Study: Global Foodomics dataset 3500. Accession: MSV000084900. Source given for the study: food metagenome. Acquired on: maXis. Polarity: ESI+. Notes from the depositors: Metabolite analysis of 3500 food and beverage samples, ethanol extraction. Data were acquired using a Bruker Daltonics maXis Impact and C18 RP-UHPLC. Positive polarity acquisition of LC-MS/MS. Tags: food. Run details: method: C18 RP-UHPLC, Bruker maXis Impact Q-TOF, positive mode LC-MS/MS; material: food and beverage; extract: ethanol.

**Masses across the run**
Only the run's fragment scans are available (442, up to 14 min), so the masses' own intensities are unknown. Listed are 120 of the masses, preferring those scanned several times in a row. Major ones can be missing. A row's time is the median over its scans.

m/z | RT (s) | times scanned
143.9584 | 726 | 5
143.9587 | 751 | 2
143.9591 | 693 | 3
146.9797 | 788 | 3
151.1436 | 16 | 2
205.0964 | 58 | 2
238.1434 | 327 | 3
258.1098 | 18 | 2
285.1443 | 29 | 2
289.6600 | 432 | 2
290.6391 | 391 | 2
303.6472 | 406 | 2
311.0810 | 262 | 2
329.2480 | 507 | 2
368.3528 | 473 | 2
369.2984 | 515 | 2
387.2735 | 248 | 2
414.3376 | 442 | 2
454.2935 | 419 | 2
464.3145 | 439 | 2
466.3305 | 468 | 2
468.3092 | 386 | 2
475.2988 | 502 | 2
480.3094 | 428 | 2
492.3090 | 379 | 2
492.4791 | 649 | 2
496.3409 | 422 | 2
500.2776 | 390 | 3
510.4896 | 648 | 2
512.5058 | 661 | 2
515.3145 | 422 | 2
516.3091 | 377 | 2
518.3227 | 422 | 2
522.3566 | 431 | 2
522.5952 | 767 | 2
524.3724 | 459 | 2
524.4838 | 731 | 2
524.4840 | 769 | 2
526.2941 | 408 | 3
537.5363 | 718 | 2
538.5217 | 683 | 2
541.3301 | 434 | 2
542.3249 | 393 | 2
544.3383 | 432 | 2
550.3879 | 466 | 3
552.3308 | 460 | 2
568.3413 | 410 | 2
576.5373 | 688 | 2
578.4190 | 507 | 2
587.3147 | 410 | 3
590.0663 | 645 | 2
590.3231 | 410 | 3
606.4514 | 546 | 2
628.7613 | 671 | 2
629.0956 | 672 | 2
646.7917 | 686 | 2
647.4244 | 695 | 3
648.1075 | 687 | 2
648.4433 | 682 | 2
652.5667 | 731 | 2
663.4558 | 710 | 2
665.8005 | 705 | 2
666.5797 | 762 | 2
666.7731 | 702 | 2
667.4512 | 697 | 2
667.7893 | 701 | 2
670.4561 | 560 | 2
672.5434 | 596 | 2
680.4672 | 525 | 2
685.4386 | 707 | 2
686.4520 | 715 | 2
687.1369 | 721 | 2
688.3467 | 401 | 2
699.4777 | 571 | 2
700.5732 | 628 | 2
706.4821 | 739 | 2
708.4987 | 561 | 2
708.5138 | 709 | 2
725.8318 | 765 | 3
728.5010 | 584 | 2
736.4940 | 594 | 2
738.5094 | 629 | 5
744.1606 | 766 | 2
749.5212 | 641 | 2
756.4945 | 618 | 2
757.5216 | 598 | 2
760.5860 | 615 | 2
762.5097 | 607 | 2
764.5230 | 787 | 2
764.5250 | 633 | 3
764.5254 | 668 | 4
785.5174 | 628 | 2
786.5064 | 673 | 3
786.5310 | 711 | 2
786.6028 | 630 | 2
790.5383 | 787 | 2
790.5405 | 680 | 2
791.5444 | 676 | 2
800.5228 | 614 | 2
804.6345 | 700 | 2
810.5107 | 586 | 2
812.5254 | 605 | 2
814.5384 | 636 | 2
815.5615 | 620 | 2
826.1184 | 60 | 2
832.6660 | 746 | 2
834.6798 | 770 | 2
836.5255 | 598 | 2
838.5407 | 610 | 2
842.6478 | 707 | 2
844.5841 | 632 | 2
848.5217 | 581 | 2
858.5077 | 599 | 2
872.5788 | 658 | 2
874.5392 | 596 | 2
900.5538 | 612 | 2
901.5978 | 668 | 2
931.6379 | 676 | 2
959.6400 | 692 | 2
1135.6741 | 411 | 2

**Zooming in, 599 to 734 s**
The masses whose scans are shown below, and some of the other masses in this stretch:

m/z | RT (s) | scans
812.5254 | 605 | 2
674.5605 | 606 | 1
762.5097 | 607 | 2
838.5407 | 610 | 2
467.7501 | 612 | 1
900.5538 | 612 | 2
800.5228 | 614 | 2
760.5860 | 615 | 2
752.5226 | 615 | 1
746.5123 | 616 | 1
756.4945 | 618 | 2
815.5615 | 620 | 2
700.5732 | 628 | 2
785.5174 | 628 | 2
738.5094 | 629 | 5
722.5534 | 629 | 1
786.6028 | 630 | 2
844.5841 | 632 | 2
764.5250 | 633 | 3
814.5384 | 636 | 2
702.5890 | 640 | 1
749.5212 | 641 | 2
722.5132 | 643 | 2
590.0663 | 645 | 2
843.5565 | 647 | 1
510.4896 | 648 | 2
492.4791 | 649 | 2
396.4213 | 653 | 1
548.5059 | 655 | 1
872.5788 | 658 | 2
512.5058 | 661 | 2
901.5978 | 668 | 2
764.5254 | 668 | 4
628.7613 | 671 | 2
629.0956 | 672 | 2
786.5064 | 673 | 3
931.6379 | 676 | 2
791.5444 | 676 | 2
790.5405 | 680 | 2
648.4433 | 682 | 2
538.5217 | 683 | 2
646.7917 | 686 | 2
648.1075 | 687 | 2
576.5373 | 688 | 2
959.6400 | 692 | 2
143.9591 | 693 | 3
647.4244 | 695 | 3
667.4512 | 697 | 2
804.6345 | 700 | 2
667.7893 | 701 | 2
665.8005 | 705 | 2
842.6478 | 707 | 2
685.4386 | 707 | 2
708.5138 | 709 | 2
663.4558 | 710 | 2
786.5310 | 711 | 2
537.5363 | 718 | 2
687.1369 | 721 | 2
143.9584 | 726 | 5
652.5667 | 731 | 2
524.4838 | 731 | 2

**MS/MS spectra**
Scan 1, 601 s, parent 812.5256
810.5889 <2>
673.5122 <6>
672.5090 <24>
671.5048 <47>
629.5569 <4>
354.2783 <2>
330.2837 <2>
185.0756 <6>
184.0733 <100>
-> The ion is C47H75NO8P+. Estimated probability 0.97. Likely class: Glycerophospholipids.
Assigned peaks:
- 671.5048 C45H67O4+

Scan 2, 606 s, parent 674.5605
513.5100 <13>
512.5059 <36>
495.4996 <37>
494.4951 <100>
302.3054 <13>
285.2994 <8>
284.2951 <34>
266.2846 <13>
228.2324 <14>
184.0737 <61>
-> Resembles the [M+H]+ spectrum of HexCer 34:0;O2 (m/z 702.5878); the precursor differs by -C2H4. 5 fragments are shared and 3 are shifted. Ion C38H76NO8+, neutral C38H75NO8. Likely change: C2H4 fewer (chain two carbons shorter). The link is tentative.
Assigned peaks:
- 494.4951 C32H64NO2+
- 302.3054 C18H40NO2+
- 284.2951 C18H38NO+
- 266.2846 C18H36N+
- 228.2324 C14H30NO+

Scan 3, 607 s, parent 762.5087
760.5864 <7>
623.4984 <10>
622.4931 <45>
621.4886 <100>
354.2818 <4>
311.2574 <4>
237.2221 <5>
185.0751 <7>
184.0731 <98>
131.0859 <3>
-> The ion is C43H73NO8P+. Estimated probability 0.99. Likely class: Glycerophospholipids.
Assigned peaks:
- 621.4886 C41H65O4+
- 311.2574 C19H35O3+
- 237.2221 C16H29O+

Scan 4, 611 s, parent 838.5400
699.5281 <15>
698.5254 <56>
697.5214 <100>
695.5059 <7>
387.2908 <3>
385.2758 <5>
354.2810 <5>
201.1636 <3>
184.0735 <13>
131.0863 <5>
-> The ion is C49H77NO8P+. Estimated probability 0.98. Likely class: Glycerophospholipids.
Assigned peaks:
- 698.5254 C43H73NO4P+
- 697.5214 C47H69O4+
- 695.5059 C47H67O4+
- 354.2810 C24H36NO+
- 131.0863 C10H11+

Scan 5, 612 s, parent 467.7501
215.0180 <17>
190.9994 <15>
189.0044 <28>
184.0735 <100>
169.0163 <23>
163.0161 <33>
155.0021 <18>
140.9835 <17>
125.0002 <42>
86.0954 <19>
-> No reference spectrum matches. No confident formula.

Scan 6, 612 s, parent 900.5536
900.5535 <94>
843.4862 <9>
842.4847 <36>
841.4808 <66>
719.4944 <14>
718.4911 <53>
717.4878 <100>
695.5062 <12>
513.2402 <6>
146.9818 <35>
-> Probably PC 44:12, C52H80NO8P, as [M+Na]+. Estimated probability 0.85.
Assigned peaks:
- 900.5535 C52H80NNaO8P+ precursor
- 842.4847 C49H72NaO8P+•
- 841.4808 C49H71NaO8P+ (C3H9N lost)
- 718.4911 C43H70NNaO4P+
- 146.9818 C2H5NaO4P+

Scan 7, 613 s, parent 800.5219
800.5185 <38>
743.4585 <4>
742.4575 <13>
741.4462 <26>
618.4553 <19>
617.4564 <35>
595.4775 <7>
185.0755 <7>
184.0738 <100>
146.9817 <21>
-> The ion is C44H76NNaO8P+. Estimated probability 0.98. Likely class: Glycerophospholipids.
Assigned peaks:
- 800.5185 C44H76NNaO8P+ precursor
- 742.4575 C41H68NaO8P+•
- 741.4462 C41H67NaO8P+ (C3H9N lost)
- 146.9817 C2H5NaO4P+

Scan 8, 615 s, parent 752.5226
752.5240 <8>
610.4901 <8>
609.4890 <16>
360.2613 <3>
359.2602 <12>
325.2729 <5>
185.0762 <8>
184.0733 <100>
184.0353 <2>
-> Fragments are those of a phosphatidylcholine. Mass fits PC 34:5, C42H74NO8P, as [M+H]+. Only the total of carbons and double bonds is known.
Assigned peaks:
- 752.5240 C42H75NO8P+ precursor
- 325.2729 C20H37O3+

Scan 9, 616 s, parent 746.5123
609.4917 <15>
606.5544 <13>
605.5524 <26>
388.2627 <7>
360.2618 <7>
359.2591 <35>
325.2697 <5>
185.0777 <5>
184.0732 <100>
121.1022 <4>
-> The ion is C43H73NO7P+. Estimated probability 0.92. Likely class: Glycerophospholipids.
Assigned peaks:
- 359.2591 C23H35O3+

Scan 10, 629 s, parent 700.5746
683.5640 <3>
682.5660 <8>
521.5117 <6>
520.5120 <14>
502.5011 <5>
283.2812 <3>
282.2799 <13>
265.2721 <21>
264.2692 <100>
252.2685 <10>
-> HexCer 18:1;O2/16:0, C40H77NO8, [M+H]+; hexosylceramide by its class-specific fragments. Double-bond positions are not determined.
Assigned peaks:
- 502.5011 C34H64NO+
- 282.2799 C18H36NO+
- 264.2692 C18H34N+
- 252.2685 C17H34N+

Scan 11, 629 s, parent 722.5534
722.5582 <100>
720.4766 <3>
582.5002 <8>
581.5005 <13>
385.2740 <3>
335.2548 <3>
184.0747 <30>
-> Appears at about the same time as scan 10, and together they fit one molecule, C40H77NO8, as [M+H]+ there and [M+Na]+ here. Without that clue: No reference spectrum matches. Formula candidates: C40H77NNaO8+, score 0.10.

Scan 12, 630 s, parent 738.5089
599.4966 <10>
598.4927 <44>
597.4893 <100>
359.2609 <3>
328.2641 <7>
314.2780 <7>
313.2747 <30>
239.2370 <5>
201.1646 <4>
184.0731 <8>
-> The ion is C41H73NO8P+. Estimated probability 1.00. Likely class: Glycerophospholipids.
Assigned peaks:
- 597.4893 C39H65O4+
- 328.2641 C22H34NO+
- 313.2747 C19H37O3+
- 239.2370 C16H31O+
- 201.1646 C15H21+

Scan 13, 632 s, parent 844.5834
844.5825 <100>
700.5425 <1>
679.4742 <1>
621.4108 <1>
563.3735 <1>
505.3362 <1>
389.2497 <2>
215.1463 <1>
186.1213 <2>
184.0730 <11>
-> The ion is best explained as C49H83NO8P+.
Assigned peaks:
- 844.5825 C49H83NO8P+ precursor
- 700.5425 C43H75NO4P+
- 679.4742 C46H63O4+
- 389.2497 C27H33O2+

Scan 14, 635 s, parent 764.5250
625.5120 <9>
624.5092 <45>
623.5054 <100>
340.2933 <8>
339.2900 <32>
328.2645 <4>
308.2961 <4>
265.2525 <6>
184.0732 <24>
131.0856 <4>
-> The ion is C43H75NO8P+. Estimated probability 0.99. Likely class: Glycerophospholipids.
Assigned peaks:
- 623.5054 C41H67O4+
- 339.2900 C21H39O3+
- 328.2645 C22H34NO+
- 308.2961 C20H38NO+
- 265.2525 C18H33O+

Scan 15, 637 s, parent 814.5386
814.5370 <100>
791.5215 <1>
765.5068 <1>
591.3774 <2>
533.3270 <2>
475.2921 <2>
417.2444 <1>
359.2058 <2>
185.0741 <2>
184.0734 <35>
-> Precursor ion composition C47H77NO8P+; no structure assigned.
Assigned peaks:
- 814.5370 C47H77NO8P+ precursor
- 533.3270 C34H45O5+

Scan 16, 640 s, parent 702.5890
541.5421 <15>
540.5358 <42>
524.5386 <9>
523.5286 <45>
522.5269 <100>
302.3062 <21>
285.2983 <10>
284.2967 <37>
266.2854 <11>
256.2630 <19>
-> A weak lead: HexCer 34:0;O2, C40H79NO8, [M+H]+. Estimated probability 0.64.
Assigned peaks:
- 540.5358 C34H70NO3+
- 524.5386 C34H70NO2+
- 522.5269 C34H68NO2+
- 302.3062 C18H40NO2+
- 266.2854 C18H36N+
- 256.2630 C16H34NO+

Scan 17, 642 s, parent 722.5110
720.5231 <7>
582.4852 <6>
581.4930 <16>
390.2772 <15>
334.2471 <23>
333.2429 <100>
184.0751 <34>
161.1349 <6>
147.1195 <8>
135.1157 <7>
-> The ion is C41H73NO7P+. Estimated probability 0.98. Likely class: Glycerophospholipids.
Assigned peaks:
- 581.4930 C39H65O3+
- 333.2429 C21H33O3+

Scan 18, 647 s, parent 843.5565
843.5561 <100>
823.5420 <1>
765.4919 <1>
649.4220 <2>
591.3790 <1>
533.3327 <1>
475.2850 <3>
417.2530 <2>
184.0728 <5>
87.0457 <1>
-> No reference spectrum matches. No confident formula.

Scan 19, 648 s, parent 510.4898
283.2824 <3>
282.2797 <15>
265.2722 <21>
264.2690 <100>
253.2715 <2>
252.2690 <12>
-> The fragments point to ceramide: Cer 18:1;O2/14:0, C32H63NO3, [M+H]+. Double-bond positions are not determined.
Assigned peaks:
- 282.2797 C18H36NO+
- 264.2690 C18H34N+
- 252.2690 C17H34N+

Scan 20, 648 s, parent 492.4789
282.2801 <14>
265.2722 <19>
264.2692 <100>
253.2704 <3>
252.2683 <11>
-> Lipid: Cer 18:1;O2/14:0 (C32H63NO3, [M+H-H2O]+).
Assigned peaks:
- 282.2801 C18H36NO+
- 264.2692 C18H34N+
- 252.2683 C17H34N+

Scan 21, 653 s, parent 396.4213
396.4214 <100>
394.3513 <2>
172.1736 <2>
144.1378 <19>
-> The ion is C26H54NO+. Estimated probability 0.94.
Candidates for C26H53NO [M+H]+, with the chance of each:
- N-octadecyloctanamide, CCCCCCCCCCCCCCCCCCNC(=O)CCCCCCC: 27%
- 2,3-dimethyl-N-octadecylhexanamide, CCCCCCCCCCCCCCCCCCNC(=O)C(C)C(C)CCC: 7%
- 2-ethyl-N-octadecylhexanamide, CCCCCCCCCCCCCCCCCCNC(=O)C(CC)CCCC: 4%
- something else: 62%
Assigned peaks:
- 396.4214 C26H54NO+ precursor
- 144.1378 C8H18NO+

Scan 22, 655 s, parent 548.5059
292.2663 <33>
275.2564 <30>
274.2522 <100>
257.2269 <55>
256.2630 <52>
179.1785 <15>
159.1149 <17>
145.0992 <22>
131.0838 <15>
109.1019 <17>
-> Likely formula C35H65NO3 ([M+H]+, ion C35H66NO3+). Estimated probability 0.97. Likely class: Sphingolipids.
Assigned peaks:
- 274.2522 C19H32N+
- 257.2269 C19H29+
- 256.2630 C16H34NO+
- 179.1785 C13H23+
- 109.1019 C8H13+

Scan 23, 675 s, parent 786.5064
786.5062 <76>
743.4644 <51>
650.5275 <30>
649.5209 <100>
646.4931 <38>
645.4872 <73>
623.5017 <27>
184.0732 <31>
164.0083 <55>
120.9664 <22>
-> Tentative composition C43H74NNaO8P+. Estimated probability 0.74. Likely class: Glycerophospholipids.
Assigned peaks:
- 786.5062 C43H74NNaO8P+ precursor
- 743.4644 C41H69NaO8P+ (C2H5N lost)
- 649.5209 C39H72NO4P+•
- 164.0083 C2H8NNaO4P+

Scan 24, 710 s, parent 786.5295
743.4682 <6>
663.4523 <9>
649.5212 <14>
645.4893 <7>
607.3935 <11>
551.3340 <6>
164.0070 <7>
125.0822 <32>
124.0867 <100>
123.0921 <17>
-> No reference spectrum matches. No confident formula. Fragments with one fitting formula: 124.0867 C6H10N3+, 123.0921 C7H11N2+.

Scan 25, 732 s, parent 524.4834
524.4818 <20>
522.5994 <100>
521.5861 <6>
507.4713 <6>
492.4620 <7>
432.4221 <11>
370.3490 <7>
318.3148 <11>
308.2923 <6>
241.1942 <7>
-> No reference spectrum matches. No confident formula.

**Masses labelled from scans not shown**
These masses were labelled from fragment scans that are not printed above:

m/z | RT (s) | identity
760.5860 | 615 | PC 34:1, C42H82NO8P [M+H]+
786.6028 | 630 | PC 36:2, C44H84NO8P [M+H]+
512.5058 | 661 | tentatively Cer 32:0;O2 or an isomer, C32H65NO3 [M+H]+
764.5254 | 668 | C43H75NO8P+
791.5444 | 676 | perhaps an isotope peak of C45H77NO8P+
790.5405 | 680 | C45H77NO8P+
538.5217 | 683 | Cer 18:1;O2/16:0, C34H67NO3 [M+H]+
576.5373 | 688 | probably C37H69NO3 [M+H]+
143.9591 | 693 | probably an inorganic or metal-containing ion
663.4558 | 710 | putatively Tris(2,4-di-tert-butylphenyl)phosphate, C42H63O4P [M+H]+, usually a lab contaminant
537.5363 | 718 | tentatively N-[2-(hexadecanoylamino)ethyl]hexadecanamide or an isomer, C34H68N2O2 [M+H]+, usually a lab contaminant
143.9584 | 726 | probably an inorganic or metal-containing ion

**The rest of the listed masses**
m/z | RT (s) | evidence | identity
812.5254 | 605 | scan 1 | C47H75NO8P+
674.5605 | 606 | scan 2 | probably C38H75NO8 [M+H]+
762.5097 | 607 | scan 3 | C43H73NO8P+
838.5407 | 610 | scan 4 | C49H77NO8P+
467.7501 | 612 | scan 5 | no label
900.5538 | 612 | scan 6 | likely PC 44:12, C52H80NO8P [M+Na]+
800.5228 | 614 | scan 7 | C44H76NNaO8P+
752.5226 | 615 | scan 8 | PC 34:5, C42H74NO8P [M+H]+
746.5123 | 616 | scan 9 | C43H73NO7P+
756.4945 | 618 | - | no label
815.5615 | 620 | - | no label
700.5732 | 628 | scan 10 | HexCer 18:1;O2/16:0, C40H77NO8 [M+H]+
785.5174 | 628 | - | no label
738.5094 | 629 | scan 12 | C41H73NO8P+
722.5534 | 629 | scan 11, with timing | probably [M+Na]+ of the molecule that gives 700.5732 (HexCer 18:1;O2/16:0)
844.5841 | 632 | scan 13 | C49H83NO8P+
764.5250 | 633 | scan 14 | C43H75NO8P+
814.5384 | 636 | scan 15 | C47H77NO8P+
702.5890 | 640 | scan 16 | tentatively HexCer 34:0;O2, C40H79NO8 [M+H]+
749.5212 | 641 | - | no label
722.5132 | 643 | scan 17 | C41H73NO7P+
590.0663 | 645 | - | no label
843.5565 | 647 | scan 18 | no label
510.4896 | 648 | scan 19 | Cer 18:1;O2/14:0, C32H63NO3 [M+H]+
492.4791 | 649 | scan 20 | Cer 18:1;O2/14:0, C32H63NO3 [M+H-H2O]+
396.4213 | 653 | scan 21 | C26H54NO+
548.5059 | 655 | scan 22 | probably C35H65NO3 [M+H]+
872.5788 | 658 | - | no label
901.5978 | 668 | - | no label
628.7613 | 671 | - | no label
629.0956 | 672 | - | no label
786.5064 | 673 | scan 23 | tentatively C43H74NNaO8P+
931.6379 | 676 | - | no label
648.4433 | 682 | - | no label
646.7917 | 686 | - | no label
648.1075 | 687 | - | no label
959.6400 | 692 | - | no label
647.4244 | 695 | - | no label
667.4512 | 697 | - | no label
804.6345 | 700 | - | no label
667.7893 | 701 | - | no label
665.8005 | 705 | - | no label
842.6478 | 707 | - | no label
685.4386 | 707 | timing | probably [M+Na]+ of the molecule that gives 663.4558 (putatively Tris(2,4-di-tert-butylphenyl)phosphate), usually a lab contaminant
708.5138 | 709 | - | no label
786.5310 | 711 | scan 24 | no label
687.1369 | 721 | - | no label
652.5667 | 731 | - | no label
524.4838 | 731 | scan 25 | no label

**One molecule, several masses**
- At 628 s, 2 masses probably come from one molecule, HexCer 18:1;O2/16:0 (C40H77NO8): 700.5732 [M+H]+ and 722.5534 [M+Na]+.
- At 710 s, 2 masses probably come from one molecule, putatively Tris(2,4-di-tert-butylphenyl)phosphate (C42H63O4P), usually a lab contaminant: 663.4558 [M+H]+ and 685.4386 [M+Na]+.